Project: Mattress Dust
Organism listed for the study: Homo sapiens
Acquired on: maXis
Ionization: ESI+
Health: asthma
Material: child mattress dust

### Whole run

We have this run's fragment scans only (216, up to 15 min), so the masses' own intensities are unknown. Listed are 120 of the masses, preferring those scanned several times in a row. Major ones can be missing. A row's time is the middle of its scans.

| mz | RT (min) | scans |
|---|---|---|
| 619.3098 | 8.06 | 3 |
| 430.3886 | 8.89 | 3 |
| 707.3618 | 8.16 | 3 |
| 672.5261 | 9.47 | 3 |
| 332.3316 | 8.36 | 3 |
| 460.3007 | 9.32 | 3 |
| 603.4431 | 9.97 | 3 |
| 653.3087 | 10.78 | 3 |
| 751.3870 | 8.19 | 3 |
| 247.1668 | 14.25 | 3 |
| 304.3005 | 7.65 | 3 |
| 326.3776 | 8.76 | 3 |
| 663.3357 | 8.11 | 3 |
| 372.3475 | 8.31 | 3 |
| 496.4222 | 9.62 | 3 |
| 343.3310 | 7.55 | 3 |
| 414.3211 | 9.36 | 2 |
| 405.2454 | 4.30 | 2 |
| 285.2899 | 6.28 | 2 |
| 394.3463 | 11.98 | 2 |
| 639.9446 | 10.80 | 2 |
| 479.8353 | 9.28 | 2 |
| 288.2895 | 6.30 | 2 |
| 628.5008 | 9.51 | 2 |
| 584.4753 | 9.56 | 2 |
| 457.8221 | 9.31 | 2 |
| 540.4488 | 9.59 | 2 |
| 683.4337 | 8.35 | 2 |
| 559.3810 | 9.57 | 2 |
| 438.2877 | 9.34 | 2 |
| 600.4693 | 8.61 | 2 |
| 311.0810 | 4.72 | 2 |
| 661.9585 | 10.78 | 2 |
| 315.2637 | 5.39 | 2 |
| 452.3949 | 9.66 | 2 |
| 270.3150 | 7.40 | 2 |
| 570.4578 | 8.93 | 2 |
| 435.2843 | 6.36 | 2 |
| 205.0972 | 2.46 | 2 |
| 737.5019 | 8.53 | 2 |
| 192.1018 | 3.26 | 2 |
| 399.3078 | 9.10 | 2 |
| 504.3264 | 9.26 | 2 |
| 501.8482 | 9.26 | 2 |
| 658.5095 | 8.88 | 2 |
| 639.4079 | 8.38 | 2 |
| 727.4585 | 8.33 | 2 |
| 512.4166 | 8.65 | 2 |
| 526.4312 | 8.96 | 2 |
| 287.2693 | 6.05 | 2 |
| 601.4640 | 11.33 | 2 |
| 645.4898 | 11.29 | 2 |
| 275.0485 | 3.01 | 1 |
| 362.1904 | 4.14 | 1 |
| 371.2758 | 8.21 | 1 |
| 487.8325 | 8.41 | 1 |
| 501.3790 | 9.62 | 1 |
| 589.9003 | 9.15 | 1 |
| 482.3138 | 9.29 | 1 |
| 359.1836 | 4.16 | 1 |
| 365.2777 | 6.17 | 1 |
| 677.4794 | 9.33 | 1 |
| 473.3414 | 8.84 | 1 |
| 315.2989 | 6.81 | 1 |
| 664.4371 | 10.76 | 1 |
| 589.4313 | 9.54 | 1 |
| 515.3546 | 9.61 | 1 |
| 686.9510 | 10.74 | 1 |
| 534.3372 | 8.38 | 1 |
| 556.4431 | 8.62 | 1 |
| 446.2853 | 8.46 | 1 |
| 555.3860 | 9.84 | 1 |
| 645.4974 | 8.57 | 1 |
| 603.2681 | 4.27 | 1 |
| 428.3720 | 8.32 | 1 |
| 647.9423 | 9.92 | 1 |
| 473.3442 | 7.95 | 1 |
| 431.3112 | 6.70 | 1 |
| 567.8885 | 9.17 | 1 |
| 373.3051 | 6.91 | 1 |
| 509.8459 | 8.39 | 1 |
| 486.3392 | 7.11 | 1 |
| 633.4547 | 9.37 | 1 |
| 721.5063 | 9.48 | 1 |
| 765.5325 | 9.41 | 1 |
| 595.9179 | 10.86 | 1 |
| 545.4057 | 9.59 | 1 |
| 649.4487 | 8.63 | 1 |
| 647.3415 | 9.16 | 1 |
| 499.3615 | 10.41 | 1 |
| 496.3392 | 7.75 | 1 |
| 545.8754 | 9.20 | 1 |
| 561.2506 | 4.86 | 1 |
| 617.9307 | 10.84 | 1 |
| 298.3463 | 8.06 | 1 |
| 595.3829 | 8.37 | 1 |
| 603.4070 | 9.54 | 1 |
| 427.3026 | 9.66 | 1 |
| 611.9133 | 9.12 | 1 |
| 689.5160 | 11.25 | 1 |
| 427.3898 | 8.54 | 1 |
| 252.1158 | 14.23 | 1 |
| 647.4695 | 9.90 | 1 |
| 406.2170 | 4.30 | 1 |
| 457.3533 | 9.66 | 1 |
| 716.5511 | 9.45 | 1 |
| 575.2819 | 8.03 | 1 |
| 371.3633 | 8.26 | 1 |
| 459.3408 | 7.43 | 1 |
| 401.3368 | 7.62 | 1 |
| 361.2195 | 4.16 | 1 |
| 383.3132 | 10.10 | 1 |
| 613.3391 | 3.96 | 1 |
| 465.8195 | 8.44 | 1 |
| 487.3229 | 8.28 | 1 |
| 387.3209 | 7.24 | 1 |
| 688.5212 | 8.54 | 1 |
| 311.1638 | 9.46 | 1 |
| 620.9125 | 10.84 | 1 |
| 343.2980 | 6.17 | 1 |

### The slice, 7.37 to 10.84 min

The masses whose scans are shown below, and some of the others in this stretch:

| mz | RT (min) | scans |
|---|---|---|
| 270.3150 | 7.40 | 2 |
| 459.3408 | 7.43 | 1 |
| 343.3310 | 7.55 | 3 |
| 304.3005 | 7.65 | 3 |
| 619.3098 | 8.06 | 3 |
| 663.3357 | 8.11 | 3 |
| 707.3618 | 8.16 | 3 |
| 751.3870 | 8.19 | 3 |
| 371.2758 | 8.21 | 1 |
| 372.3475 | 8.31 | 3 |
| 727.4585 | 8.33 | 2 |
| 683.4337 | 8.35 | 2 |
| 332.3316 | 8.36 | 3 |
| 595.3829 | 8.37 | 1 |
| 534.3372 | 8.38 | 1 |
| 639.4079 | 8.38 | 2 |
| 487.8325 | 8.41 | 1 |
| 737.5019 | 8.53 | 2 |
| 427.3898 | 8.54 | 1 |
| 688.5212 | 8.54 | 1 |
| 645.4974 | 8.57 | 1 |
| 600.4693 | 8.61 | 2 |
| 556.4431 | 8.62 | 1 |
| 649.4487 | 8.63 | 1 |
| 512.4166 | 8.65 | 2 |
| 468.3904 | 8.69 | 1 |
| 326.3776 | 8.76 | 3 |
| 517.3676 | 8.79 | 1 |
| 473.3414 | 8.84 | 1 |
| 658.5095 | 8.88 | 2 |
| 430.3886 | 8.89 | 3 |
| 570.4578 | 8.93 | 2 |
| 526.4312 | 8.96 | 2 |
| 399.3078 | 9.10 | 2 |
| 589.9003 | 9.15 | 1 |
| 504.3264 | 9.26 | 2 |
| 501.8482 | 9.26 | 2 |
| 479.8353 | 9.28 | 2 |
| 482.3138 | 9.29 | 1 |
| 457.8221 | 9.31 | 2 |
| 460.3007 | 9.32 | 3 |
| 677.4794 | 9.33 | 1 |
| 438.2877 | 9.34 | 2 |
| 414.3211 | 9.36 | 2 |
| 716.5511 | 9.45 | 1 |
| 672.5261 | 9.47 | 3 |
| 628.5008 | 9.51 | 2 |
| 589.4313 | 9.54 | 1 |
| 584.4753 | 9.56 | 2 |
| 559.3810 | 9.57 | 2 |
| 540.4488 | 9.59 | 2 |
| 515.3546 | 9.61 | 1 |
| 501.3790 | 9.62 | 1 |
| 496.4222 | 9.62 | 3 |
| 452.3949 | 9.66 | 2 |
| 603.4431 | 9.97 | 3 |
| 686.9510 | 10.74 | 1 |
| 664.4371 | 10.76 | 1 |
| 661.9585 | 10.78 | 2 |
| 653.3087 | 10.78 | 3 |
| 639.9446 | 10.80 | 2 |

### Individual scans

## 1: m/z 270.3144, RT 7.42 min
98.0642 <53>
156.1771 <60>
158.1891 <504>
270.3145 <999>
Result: Composition C18H40N+; not identified further. Likely class: Organonitrogen compounds.
Peak formulas, by exact mass: 158.1891 C10H24N+ | 270.3145 precursor

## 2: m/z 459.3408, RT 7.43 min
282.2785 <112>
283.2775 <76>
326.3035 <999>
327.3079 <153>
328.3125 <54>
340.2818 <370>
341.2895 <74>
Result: C24H47N2O6+; most likely C24H46N2O6 as [M+H]+. No structure assigned. Likely class: Carboxylic acids and derivatives.
Peak formulas, by exact mass: 282.2785 C18H36NO+ | 283.2775 C17H35N2O+ | 326.3035 C20H40NO2+ | 340.2818 C20H38NO3+
Chance of each structure for C24H46N2O6 [M+H]+: CCCCCCCCCCCCCCCC(=O)N(CCO)CCN(CC(=O)O)CC(=O)O, p=0.48 | not listed, p=0.52

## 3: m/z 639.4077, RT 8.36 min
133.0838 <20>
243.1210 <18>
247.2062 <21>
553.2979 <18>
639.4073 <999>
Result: Likely Nonoxynol-9, CCCCCCCCCc1ccc(OCCOCCOCCOCCOCCOCCOCCOCCOCCO)cc1 or a close isomer (C33H60O10, [M+Na]+). This scan alone may not settle the call.
Peak formulas, by exact mass: 247.2062 C17H27O+ | 553.2979 C27H46NaO10+ | 639.4073 precursor
Chance of each structure for C33H60O10 [M+Na]+: Nonoxynol-9, CCCCCCCCCc1ccc(OCCOCCOCCOCCOCCOCCOCCOCCOCCO)cc1, p=0.36 | CCCCCCCCCc1ccccc1OCCOCCOCCOCCOCCOCCOCCOCCOCCO, p=0.04 | not listed, p=0.60

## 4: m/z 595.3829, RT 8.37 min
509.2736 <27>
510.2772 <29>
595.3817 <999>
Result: Composition C33H55O9+; not identified further. This scan alone may not settle the call.
Peak formulas, by exact mass: 509.2736 C27H41O9+ | 595.3817 precursor

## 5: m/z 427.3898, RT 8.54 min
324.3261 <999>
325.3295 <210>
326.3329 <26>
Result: Tentatively carboxymethyl-dimethyl-[3-(octadecanoylamino)propyl]azanium, CCCCCCCCCCCCCCCCCC(=O)NCCC[N+](C)(C)CC(=O)[O-] or a related isomer (C25H50N2O3, [M+H]+).
Peak formulas, by exact mass: 324.3261 C21H42NO+

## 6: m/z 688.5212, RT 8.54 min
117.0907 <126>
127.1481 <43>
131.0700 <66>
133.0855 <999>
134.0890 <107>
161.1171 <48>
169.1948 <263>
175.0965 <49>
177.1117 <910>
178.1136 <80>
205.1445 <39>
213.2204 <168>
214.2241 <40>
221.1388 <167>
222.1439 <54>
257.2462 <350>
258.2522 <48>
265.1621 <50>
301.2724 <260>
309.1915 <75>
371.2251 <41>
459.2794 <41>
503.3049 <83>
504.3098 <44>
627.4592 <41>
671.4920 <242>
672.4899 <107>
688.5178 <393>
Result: Tentatively CCCCCCCCCCCCOCCOCCOCCOCCOCCOCCOCCOCCOCCOCCOCCO or a related isomer (C34H70O12, [M+NH4]+). Likely class: Organooxygen compounds.
Peak formulas, by exact mass: 117.0907 C6H13O2+ | 127.1481 C9H19+ | 131.0700 C6H11O3+ | 133.0855 C6H13O3+ | 161.1171 C8H17O3+ | 169.1948 C12H25+ | 175.0965 C8H15O4+ | 213.2204 C14H29O+ | 221.1388 C10H21O5+ | 257.2462 C16H33O2+ | 265.1621 C12H25O6+ | 301.2724 C18H37O3+ | 309.1915 C14H29O7+ | 459.2794 C20H43O11+ | 503.3049 C22H47O12+ | 671.4920 C34H71O12+ | 672.4899 C33H70NO12+ | 688.5178 precursor

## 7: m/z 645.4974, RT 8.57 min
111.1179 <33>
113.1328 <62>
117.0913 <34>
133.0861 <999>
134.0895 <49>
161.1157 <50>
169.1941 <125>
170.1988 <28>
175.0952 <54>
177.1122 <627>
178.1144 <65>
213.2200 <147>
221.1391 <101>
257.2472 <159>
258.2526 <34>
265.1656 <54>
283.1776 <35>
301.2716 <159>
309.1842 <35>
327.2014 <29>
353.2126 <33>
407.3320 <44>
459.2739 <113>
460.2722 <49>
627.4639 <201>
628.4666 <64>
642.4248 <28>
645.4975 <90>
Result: Low-mass fragments fit 169.1941 C12H25+, 113.1328 C8H17+.

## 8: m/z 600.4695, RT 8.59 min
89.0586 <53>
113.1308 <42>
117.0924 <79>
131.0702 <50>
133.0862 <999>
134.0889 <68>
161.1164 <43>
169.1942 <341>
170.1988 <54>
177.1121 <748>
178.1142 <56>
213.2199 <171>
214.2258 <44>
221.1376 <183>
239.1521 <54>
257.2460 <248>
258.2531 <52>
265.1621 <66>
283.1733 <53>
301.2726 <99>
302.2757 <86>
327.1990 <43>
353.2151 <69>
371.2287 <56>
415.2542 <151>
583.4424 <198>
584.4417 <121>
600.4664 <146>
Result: Tentatively Polidocanol, CCCCCCCCCCCCOCCOCCOCCOCCOCCOCCOCCOCCOCCO or a related isomer (C30H62O10, [M+NH4]+). Likely class: Organooxygen compounds.
Peak formulas, by exact mass: 89.0586 C4H9O2+ | 113.1308 C8H17+ | 117.0924 C6H13O2+ | 131.0702 C6H11O3+ | 133.0862 C6H13O3+ | 161.1164 C8H17O3+ | 169.1942 C12H25+ | 213.2199 C14H29O+ | 221.1376 C10H21O5+ | 257.2460 C16H33O2+ | 265.1621 C12H25O6+ | 283.1733 C12H27O7+ | 301.2726 C18H37O3+ | 371.2287 C16H35O9+ | 415.2542 C18H39O10+ | 583.4424 C30H63O10+ | 584.4417 C29H62NO10+ | 600.4664 precursor

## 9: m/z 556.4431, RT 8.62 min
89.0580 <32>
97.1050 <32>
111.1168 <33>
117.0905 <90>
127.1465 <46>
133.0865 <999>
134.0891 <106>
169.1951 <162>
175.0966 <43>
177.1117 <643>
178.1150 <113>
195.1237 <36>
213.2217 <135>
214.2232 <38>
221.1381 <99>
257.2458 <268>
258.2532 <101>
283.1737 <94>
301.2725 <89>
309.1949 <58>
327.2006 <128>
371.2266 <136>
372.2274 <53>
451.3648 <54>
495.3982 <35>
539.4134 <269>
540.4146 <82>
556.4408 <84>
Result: Tentatively Octaethylene glycol monododecyl ether, CCCCCCCCCCCCOCCOCCOCCOCCOCCOCCOCCOCCO or a related isomer (C28H58O9, [M+NH4]+). Likely class: Organooxygen compounds.
Peak formulas, by exact mass: 117.0905 C6H13O2+ | 127.1465 C9H19+ | 133.0865 C6H13O3+ | 169.1951 C12H25+ | 175.0966 C8H15O4+ | 213.2217 C14H29O+ | 221.1381 C10H21O5+ | 257.2458 C16H33O2+ | 283.1737 C12H27O7+ | 301.2725 C18H37O3+ | 327.2006 C14H31O8+ | 371.2266 C16H35O9+ | 451.3648 C24H51O7+ | 539.4134 C28H59O9+ | 556.4408 precursor

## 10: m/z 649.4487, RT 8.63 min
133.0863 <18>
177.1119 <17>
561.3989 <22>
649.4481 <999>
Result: Tentatively CCCCCCCCCCCCOCCOCCOCCOCCOCCOCCOCCOCCOCCOCCO or a related isomer (C32H66O11, [M+Na]+).
Peak formulas, by exact mass: 133.0863 C6H13O3+ | 649.4481 precursor

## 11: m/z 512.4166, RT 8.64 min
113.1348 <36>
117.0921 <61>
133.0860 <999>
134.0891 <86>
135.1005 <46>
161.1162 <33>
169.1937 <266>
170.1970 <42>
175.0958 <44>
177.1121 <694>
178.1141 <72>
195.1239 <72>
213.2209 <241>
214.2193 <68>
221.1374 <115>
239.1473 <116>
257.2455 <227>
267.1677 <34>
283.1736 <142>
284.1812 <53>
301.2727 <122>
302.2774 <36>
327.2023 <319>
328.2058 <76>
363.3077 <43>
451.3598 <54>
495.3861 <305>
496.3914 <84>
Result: Tentatively Dodecylheptaglycol, CCCCCCCCCCCCOCCOCCOCCOCCOCCOCCOCCO or a related isomer (C26H54O8, [M+NH4]+). Likely class: Organooxygen compounds.
Peak formulas, by exact mass: 117.0921 C6H13O2+ | 133.0860 C6H13O3+ | 135.1005 C6H15O3+ | 169.1937 C12H25+ | 175.0958 C8H15O4+ | 195.1239 C8H19O5+ | 213.2209 C14H29O+ | 221.1374 C10H21O5+ | 239.1473 C10H23O6+ | 257.2455 C16H33O2+ | 283.1736 C12H27O7+ | 327.2023 C14H31O8+ | 363.3077 C20H43O5+ | 451.3598 C24H51O7+ | 495.3861 C26H55O8+

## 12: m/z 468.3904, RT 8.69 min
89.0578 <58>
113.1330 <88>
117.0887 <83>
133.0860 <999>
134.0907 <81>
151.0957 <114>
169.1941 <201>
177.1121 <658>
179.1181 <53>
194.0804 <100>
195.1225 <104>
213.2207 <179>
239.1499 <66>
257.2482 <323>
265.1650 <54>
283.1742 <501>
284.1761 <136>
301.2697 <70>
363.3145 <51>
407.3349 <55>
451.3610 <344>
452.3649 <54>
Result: Tentatively Hexaethylene glycol monododecyl ether, CCCCCCCCCCCCOCCOCCOCCOCCOCCOCCO or a related isomer (C24H50O7, [M+NH4]+). Likely class: Organooxygen compounds.
Peak formulas, by exact mass: 113.1330 C8H17+ | 151.0957 C6H15O4+ | 169.1941 C12H25+ | 195.1225 C8H19O5+ | 213.2207 C14H29O+ | 239.1499 C10H23O6+ | 257.2482 C16H33O2+ | 283.1742 C12H27O7+ | 407.3349 C22H47O6+ | 451.3610 C24H51O7+

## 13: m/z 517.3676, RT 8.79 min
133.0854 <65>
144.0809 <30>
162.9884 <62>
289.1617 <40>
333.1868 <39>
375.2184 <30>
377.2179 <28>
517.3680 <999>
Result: Tentatively Dodecylheptaglycol, CCCCCCCCCCCCOCCOCCOCCOCCOCCOCCOCCO or a related isomer (C26H54O8, [M+Na]+). Another ion of the same compound would help confirm this.
Peak formulas, by exact mass: 133.0854 C6H13O3+ | 289.1617 C12H26NaO6+ | 333.1868 C14H30NaO7+ | 377.2179 C16H34NaO8+ | 517.3680 precursor

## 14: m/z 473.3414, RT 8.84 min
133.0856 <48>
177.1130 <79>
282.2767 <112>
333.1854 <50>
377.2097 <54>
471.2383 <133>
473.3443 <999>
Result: Ion formula probably C24H50NaO7+. Another ion of the same compound would help confirm this.

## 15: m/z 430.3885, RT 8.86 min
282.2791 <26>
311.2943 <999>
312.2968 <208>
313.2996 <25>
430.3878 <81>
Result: Tentatively bis(2-hydroxyethyl)-methyl-(2-octadecanoyloxyethyl)azanium, CCCCCCCCCCCCCCCCCC(=O)OCC[N+](C)(CCO)CCO or a related isomer (C25H52NO4, [M]+).
Peak formulas, by exact mass: 311.2943 C20H39O2+ | 430.3878 precursor

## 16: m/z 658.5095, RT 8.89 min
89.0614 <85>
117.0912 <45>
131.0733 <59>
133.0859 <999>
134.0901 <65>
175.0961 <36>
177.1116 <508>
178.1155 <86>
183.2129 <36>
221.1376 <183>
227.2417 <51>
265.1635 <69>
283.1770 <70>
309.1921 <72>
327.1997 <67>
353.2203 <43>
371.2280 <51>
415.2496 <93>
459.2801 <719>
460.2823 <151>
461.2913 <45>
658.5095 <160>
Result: C33H72NO11+; most likely C33H68O11 as [M+NH4]+. No structure assigned. Likely class: Organooxygen compounds.
Peak formulas, by exact mass: 89.0614 C4H9O2+ | 117.0912 C6H13O2+ | 133.0859 C6H13O3+ | 221.1376 C10H21O5+ | 265.1635 C12H25O6+ | 283.1770 C12H27O7+ | 309.1921 C14H29O7+ | 327.1997 C14H31O8+ | 371.2280 C16H35O9+ | 415.2496 C18H39O10+ | 459.2801 C20H43O11+ | 658.5095 precursor
Chance of each structure for C33H68O11 [M+NH4]+: CCCCCCCCCCCC(C)OCCOCCOCCOCCOCCOCCOCCOCCOCCOCCO, p=0.13 | C13-Alcohol-10-ethoxylate, CCCCCCCCCCCCCOCCOCCOCCOCCOCCOCCOCCOCCOCCOCCO, p=0.11 | not listed, p=0.76

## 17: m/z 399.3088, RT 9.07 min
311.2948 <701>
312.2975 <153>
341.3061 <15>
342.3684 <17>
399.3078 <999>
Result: Tentatively 2-[2-[2-(2-tridecan-7-yloxyethoxy)ethoxy]ethoxy]ethanol, CCCCCCC(CCCCCC)OCCOCCOCCOCCO or a related isomer (C21H44O5, [M+Na]+). Likely class: Organooxygen compounds. Another ion of the same compound would help confirm this.
Peak formulas, by exact mass: 311.2948 C20H39O2+ | 399.3078 precursor

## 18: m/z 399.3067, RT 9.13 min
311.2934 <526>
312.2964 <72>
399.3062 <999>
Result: Tentatively 2-[2-[2-(2-tridecan-7-yloxyethoxy)ethoxy]ethoxy]ethanol, CCCCCCC(CCCCCC)OCCOCCOCCOCCO or a related isomer (C21H44O5, [M+Na]+). Likely class: Organooxygen compounds. Another ion of the same compound would help confirm this.
Peak formulas, by exact mass: 311.2934 C20H39O2+ | 399.3062 precursor

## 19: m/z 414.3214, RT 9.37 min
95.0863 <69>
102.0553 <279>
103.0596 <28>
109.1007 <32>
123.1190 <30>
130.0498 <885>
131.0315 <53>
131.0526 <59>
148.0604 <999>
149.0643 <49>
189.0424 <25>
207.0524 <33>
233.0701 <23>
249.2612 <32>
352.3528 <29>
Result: C23H43NO5, seen as [M+H]+. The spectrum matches Glu-C18:0, CCCCCCCCCCCCCCCCCC(=O)NC(CCC(=O)O)C(=O)O (MSI level 2). Chain isomers are possible.
Peak formulas, by exact mass: 95.0863 C7H11+ | 102.0553 C4H8NO2+ | 109.1007 C8H13+ | 130.0498 C5H8NO3+ | 148.0604 C5H10NO4+

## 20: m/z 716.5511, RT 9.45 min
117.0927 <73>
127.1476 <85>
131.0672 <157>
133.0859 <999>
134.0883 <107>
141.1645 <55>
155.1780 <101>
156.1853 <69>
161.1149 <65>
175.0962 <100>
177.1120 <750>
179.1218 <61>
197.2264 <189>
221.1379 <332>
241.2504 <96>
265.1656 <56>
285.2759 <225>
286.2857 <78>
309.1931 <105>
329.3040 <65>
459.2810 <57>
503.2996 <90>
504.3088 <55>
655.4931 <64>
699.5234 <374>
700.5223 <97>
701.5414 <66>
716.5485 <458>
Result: C36H78NO12+; most likely C36H74O12 as [M+NH4]+. No structure assigned. Likely class: Organooxygen compounds.
Peak formulas, by exact mass: 117.0927 C6H13O2+ | 127.1476 C9H19+ | 133.0859 C6H13O3+ | 141.1645 C10H21+ | 155.1780 C11H23+ | 175.0962 C8H15O4+ | 197.2264 C14H29+ | 221.1379 C10H21O5+ | 241.2504 C16H33O+ | 265.1656 C12H25O6+ | 285.2759 C18H37O2+ | 329.3040 C20H41O3+ | 459.2810 C20H43O11+ | 655.4931 C34H71O11+ | 699.5234 C36H75O12+ | 700.5223 C35H74NO12+ | 716.5485 precursor
Chance of each structure for C36H74O12 [M+NH4]+: CCCCCCCCCCCCCCOCCOCCOCCOCCOCCOCCOCCOCCOCCOCCOCCO, p=0.43 | not listed, p=0.57

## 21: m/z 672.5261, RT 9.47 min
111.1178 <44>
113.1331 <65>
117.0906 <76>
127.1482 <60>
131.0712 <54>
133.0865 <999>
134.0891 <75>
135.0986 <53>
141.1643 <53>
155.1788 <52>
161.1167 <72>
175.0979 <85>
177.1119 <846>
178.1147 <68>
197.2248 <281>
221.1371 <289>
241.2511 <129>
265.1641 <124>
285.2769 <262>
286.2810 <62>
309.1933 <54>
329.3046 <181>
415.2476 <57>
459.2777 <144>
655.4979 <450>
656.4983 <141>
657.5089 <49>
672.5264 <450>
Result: Tentatively CCCCCCCCCCCCCCOCCOCCOCCOCCOCCOCCOCCOCCOCCOCCO or a related isomer (C34H70O11, [M+NH4]+). Likely class: Organooxygen compounds.
Peak formulas, by exact mass: 111.1178 C8H15+ | 113.1331 C8H17+ | 117.0906 C6H13O2+ | 127.1482 C9H19+ | 131.0712 C6H11O3+ | 133.0865 C6H13O3+ | 141.1643 C10H21+ | 155.1788 C11H23+ | 161.1167 C8H17O3+ | 175.0979 C8H15O4+ | 197.2248 C14H29+ | 221.1371 C10H21O5+ | 241.2511 C16H33O+ | 265.1641 C12H25O6+ | 285.2769 C18H37O2+ | 329.3046 C20H41O3+ | 459.2777 C20H43O11+ | 655.4979 C34H71O11+ | 672.5264 precursor

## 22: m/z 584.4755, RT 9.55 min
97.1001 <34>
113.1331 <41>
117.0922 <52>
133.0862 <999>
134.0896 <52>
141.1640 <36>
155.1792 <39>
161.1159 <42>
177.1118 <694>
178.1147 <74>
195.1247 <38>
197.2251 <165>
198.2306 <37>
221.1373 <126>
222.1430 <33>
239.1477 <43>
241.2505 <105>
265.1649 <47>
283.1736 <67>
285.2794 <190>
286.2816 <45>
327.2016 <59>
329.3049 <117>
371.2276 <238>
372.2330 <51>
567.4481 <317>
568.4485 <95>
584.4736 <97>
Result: Tentatively CCCCCCCCCCCCCCOCCOCCOCCOCCOCCOCCOCCOCCO or a related isomer (C30H62O9, [M+NH4]+). Likely class: Organooxygen compounds.
Peak formulas, by exact mass: 113.1331 C8H17+ | 117.0922 C6H13O2+ | 133.0862 C6H13O3+ | 161.1159 C8H17O3+ | 197.2251 C14H29+ | 221.1373 C10H21O5+ | 239.1477 C10H23O6+ | 241.2505 C16H33O+ | 265.1649 C12H25O6+ | 283.1736 C12H27O7+ | 285.2794 C18H37O2+ | 327.2016 C14H31O8+ | 371.2276 C16H35O9+ | 567.4481 C30H63O9+ | 584.4736 precursor

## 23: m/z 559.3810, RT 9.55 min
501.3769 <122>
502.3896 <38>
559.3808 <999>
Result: Ion formula probably C28H56NaO9+.

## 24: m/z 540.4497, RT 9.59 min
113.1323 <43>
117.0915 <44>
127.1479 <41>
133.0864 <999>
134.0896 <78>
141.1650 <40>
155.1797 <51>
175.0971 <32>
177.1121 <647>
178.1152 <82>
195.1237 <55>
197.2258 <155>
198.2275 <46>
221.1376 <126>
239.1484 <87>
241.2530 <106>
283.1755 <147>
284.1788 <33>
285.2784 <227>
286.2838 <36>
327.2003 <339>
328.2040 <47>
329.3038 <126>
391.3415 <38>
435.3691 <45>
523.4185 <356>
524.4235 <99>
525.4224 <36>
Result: C28H62NO8+; most likely C28H58O8 as [M+NH4]+. No structure assigned. Likely class: Organooxygen compounds. This scan alone may not settle the call.
Peak formulas, by exact mass: 113.1323 C8H17+ | 117.0915 C6H13O2+ | 127.1479 C9H19+ | 141.1650 C10H21+ | 155.1797 C11H23+ | 195.1237 C8H19O5+ | 197.2258 C14H29+ | 239.1484 C10H23O6+ | 241.2530 C16H33O+ | 283.1755 C12H27O7+ | 285.2784 C18H37O2+ | 327.2003 C14H31O8+ | 435.3691 C24H51O6+ | 523.4185 C28H59O8+
Chance of each structure for C28H58O8 [M+NH4]+: CCCCCCCCCCCCCCOCCOCCOCCOCCOCCOCCOCCO, p=0.36 | not listed, p=0.64

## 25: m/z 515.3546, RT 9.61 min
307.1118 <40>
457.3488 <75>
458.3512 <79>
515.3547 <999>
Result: Composition C26H52NaO8+; not identified further. This scan alone may not settle the call.

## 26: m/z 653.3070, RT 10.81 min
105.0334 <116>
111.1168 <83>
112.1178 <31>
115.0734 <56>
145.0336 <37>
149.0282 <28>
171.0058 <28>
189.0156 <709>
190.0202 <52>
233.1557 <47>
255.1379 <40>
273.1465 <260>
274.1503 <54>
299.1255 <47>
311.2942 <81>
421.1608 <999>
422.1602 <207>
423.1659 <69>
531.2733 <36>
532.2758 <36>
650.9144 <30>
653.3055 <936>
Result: C38H46NaO8+; most likely C38H46O8 as [M+Na]+. No structure assigned. Likely class: Benzene and substituted derivatives.
Peak formulas, by exact mass: 105.0334 C7H5O+ | 111.1168 C8H15+ | 189.0156 C8H6NaO4+ | 233.1557 C15H21O2+ | 653.3055 precursor

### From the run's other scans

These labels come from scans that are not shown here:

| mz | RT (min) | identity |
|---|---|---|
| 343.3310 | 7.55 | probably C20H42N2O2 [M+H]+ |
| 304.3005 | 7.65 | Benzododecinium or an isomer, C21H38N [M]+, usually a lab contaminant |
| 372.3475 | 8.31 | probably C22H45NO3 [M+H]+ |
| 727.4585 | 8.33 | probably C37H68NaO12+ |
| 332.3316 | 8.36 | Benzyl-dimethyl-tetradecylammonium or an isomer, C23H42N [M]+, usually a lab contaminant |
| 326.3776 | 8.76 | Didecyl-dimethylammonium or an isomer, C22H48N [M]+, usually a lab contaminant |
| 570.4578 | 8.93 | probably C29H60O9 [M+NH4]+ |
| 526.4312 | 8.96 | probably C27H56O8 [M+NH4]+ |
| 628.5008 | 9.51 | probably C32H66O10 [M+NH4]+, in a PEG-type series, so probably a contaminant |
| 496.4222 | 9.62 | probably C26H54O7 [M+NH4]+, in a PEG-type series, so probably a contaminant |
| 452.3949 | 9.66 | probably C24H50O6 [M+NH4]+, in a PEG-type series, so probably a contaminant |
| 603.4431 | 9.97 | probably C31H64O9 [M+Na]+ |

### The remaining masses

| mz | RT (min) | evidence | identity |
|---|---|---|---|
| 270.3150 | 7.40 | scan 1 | C18H40N+ |
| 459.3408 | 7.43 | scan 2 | probably C24H46N2O6 [M+H]+ |
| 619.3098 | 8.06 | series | probably an ethoxylated polymer, one of a series with steps of C2H4O |
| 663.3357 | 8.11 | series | probably an ethoxylated polymer, one of a series with steps of C2H4O |
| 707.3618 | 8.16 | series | probably an ethoxylated polymer, one of a series with steps of C2H4O |
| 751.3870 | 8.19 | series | probably an ethoxylated polymer, one of a series with steps of C2H4O |
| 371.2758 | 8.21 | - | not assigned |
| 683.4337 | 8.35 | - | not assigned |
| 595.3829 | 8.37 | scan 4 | probably C33H55O9+ |
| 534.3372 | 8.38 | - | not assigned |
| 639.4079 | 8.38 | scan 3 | likely Nonoxynol-9 or an isomer, C33H60O10 [M+Na]+, usually a lab contaminant |
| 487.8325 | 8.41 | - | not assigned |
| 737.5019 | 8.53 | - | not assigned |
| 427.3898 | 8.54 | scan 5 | tentatively carboxymethyl-dimethyl-[3-(octadecanoylamino)propyl]azanium or an isomer, C25H50N2O3 [M+H]+, usually a lab contaminant |
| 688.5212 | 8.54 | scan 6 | tentatively CCCCCCCCCCCCOCCOCCOCCOCCOCCOCCOCCOCCOCCOCCOCCO or an isomer, C34H70O12 [M+NH4]+, usually a lab contaminant |
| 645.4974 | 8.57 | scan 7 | not assigned |
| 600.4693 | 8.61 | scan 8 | tentatively Polidocanol or an isomer, C30H62O10 [M+NH4]+, usually a lab contaminant |
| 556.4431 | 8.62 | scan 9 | tentatively Octaethylene glycol monododecyl ether or an isomer, C28H58O9 [M+NH4]+, usually a lab contaminant |
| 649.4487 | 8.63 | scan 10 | tentatively CCCCCCCCCCCCOCCOCCOCCOCCOCCOCCOCCOCCOCCOCCO or an isomer, C32H66O11 [M+Na]+, usually a lab contaminant |
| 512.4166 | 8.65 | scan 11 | tentatively Dodecylheptaglycol or an isomer, C26H54O8 [M+NH4]+, usually a lab contaminant |
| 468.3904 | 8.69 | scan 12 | tentatively Hexaethylene glycol monododecyl ether or an isomer, C24H50O7 [M+NH4]+, usually a lab contaminant |
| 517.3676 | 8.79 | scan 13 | tentatively Dodecylheptaglycol or an isomer, C26H54O8 [M+Na]+, usually a lab contaminant |
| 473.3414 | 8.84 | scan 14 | tentatively C24H50NaO7+ |
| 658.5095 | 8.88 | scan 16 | probably C33H68O11 [M+NH4]+ |
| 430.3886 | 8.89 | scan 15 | tentatively bis(2-hydroxyethyl)-methyl-(2-octadecanoyloxyethyl)azanium or an isomer, C25H52NO4 [M]+, usually a lab contaminant |
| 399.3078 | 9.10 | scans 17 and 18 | tentatively 2-[2-[2-(2-tridecan-7-yloxyethoxy)ethoxy]ethoxy]ethanol or an isomer, C21H44O5 [M+Na]+, usually a lab contaminant |
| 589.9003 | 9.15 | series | probably an ethoxylated polymer, one of a series with steps of C2H4O |
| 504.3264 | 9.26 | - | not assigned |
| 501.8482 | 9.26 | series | probably an ethoxylated polymer, one of a series with steps of C2H4O |
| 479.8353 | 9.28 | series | probably an ethoxylated polymer, one of a series with steps of C2H4O |
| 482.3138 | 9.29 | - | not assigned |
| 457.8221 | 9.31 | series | probably an ethoxylated polymer, one of a series with steps of C2H4O |
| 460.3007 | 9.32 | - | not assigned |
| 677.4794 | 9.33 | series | probably an ethoxylated polymer, one of a series with steps of C2H4O |
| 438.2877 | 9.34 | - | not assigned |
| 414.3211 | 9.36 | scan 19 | putatively Glu-C18:0 or an isomer, C23H43NO5 [M+H]+ |
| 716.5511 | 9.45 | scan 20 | probably C36H74O12 [M+NH4]+, in a PEG-type series, so probably a contaminant |
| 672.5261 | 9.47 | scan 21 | tentatively CCCCCCCCCCCCCCOCCOCCOCCOCCOCCOCCOCCOCCOCCOCCO or an isomer, C34H70O11 [M+NH4]+, usually a lab contaminant |
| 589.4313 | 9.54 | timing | probably [M+Na]+ of the molecule that gives 584.4753 (tentatively CCCCCCCCCCCCCCOCCOCCOCCOCCOCCOCCOCCOCCO or an isomer), usually a lab contaminant |
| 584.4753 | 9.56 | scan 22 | tentatively CCCCCCCCCCCCCCOCCOCCOCCOCCOCCOCCOCCOCCO or an isomer, C30H62O9 [M+NH4]+, usually a lab contaminant |
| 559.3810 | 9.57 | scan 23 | tentatively C28H56NaO9+ |
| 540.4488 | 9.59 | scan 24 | probably C28H58O8 [M+NH4]+, in a PEG-type series, so probably a contaminant |
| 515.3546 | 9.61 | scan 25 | probably C26H52NaO8+ |
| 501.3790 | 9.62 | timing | probably [M+Na]+ of the molecule that gives 496.4222 (C26H54O7), in a PEG-type series, so probably a contaminant |
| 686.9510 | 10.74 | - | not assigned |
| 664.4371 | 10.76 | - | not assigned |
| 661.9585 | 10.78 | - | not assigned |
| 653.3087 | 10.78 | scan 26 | probably C38H46O8 [M+Na]+ |
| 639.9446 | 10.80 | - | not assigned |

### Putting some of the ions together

- At 9.56 min, 2 masses probably come from one molecule, tentatively CCCCCCCCCCCCCCOCCOCCOCCOCCOCCOCCOCCOCCO or an isomer (C30H62O9), usually a lab contaminant: 584.4753 [M+NH4]+ and 589.4313 [M+Na]+.
- At 9.62 min, 2 masses probably come from one molecule, C26H54O7, in a PEG-type series, so probably a contaminant: 496.4222 [M+NH4]+ and 501.3790 [M+Na]+.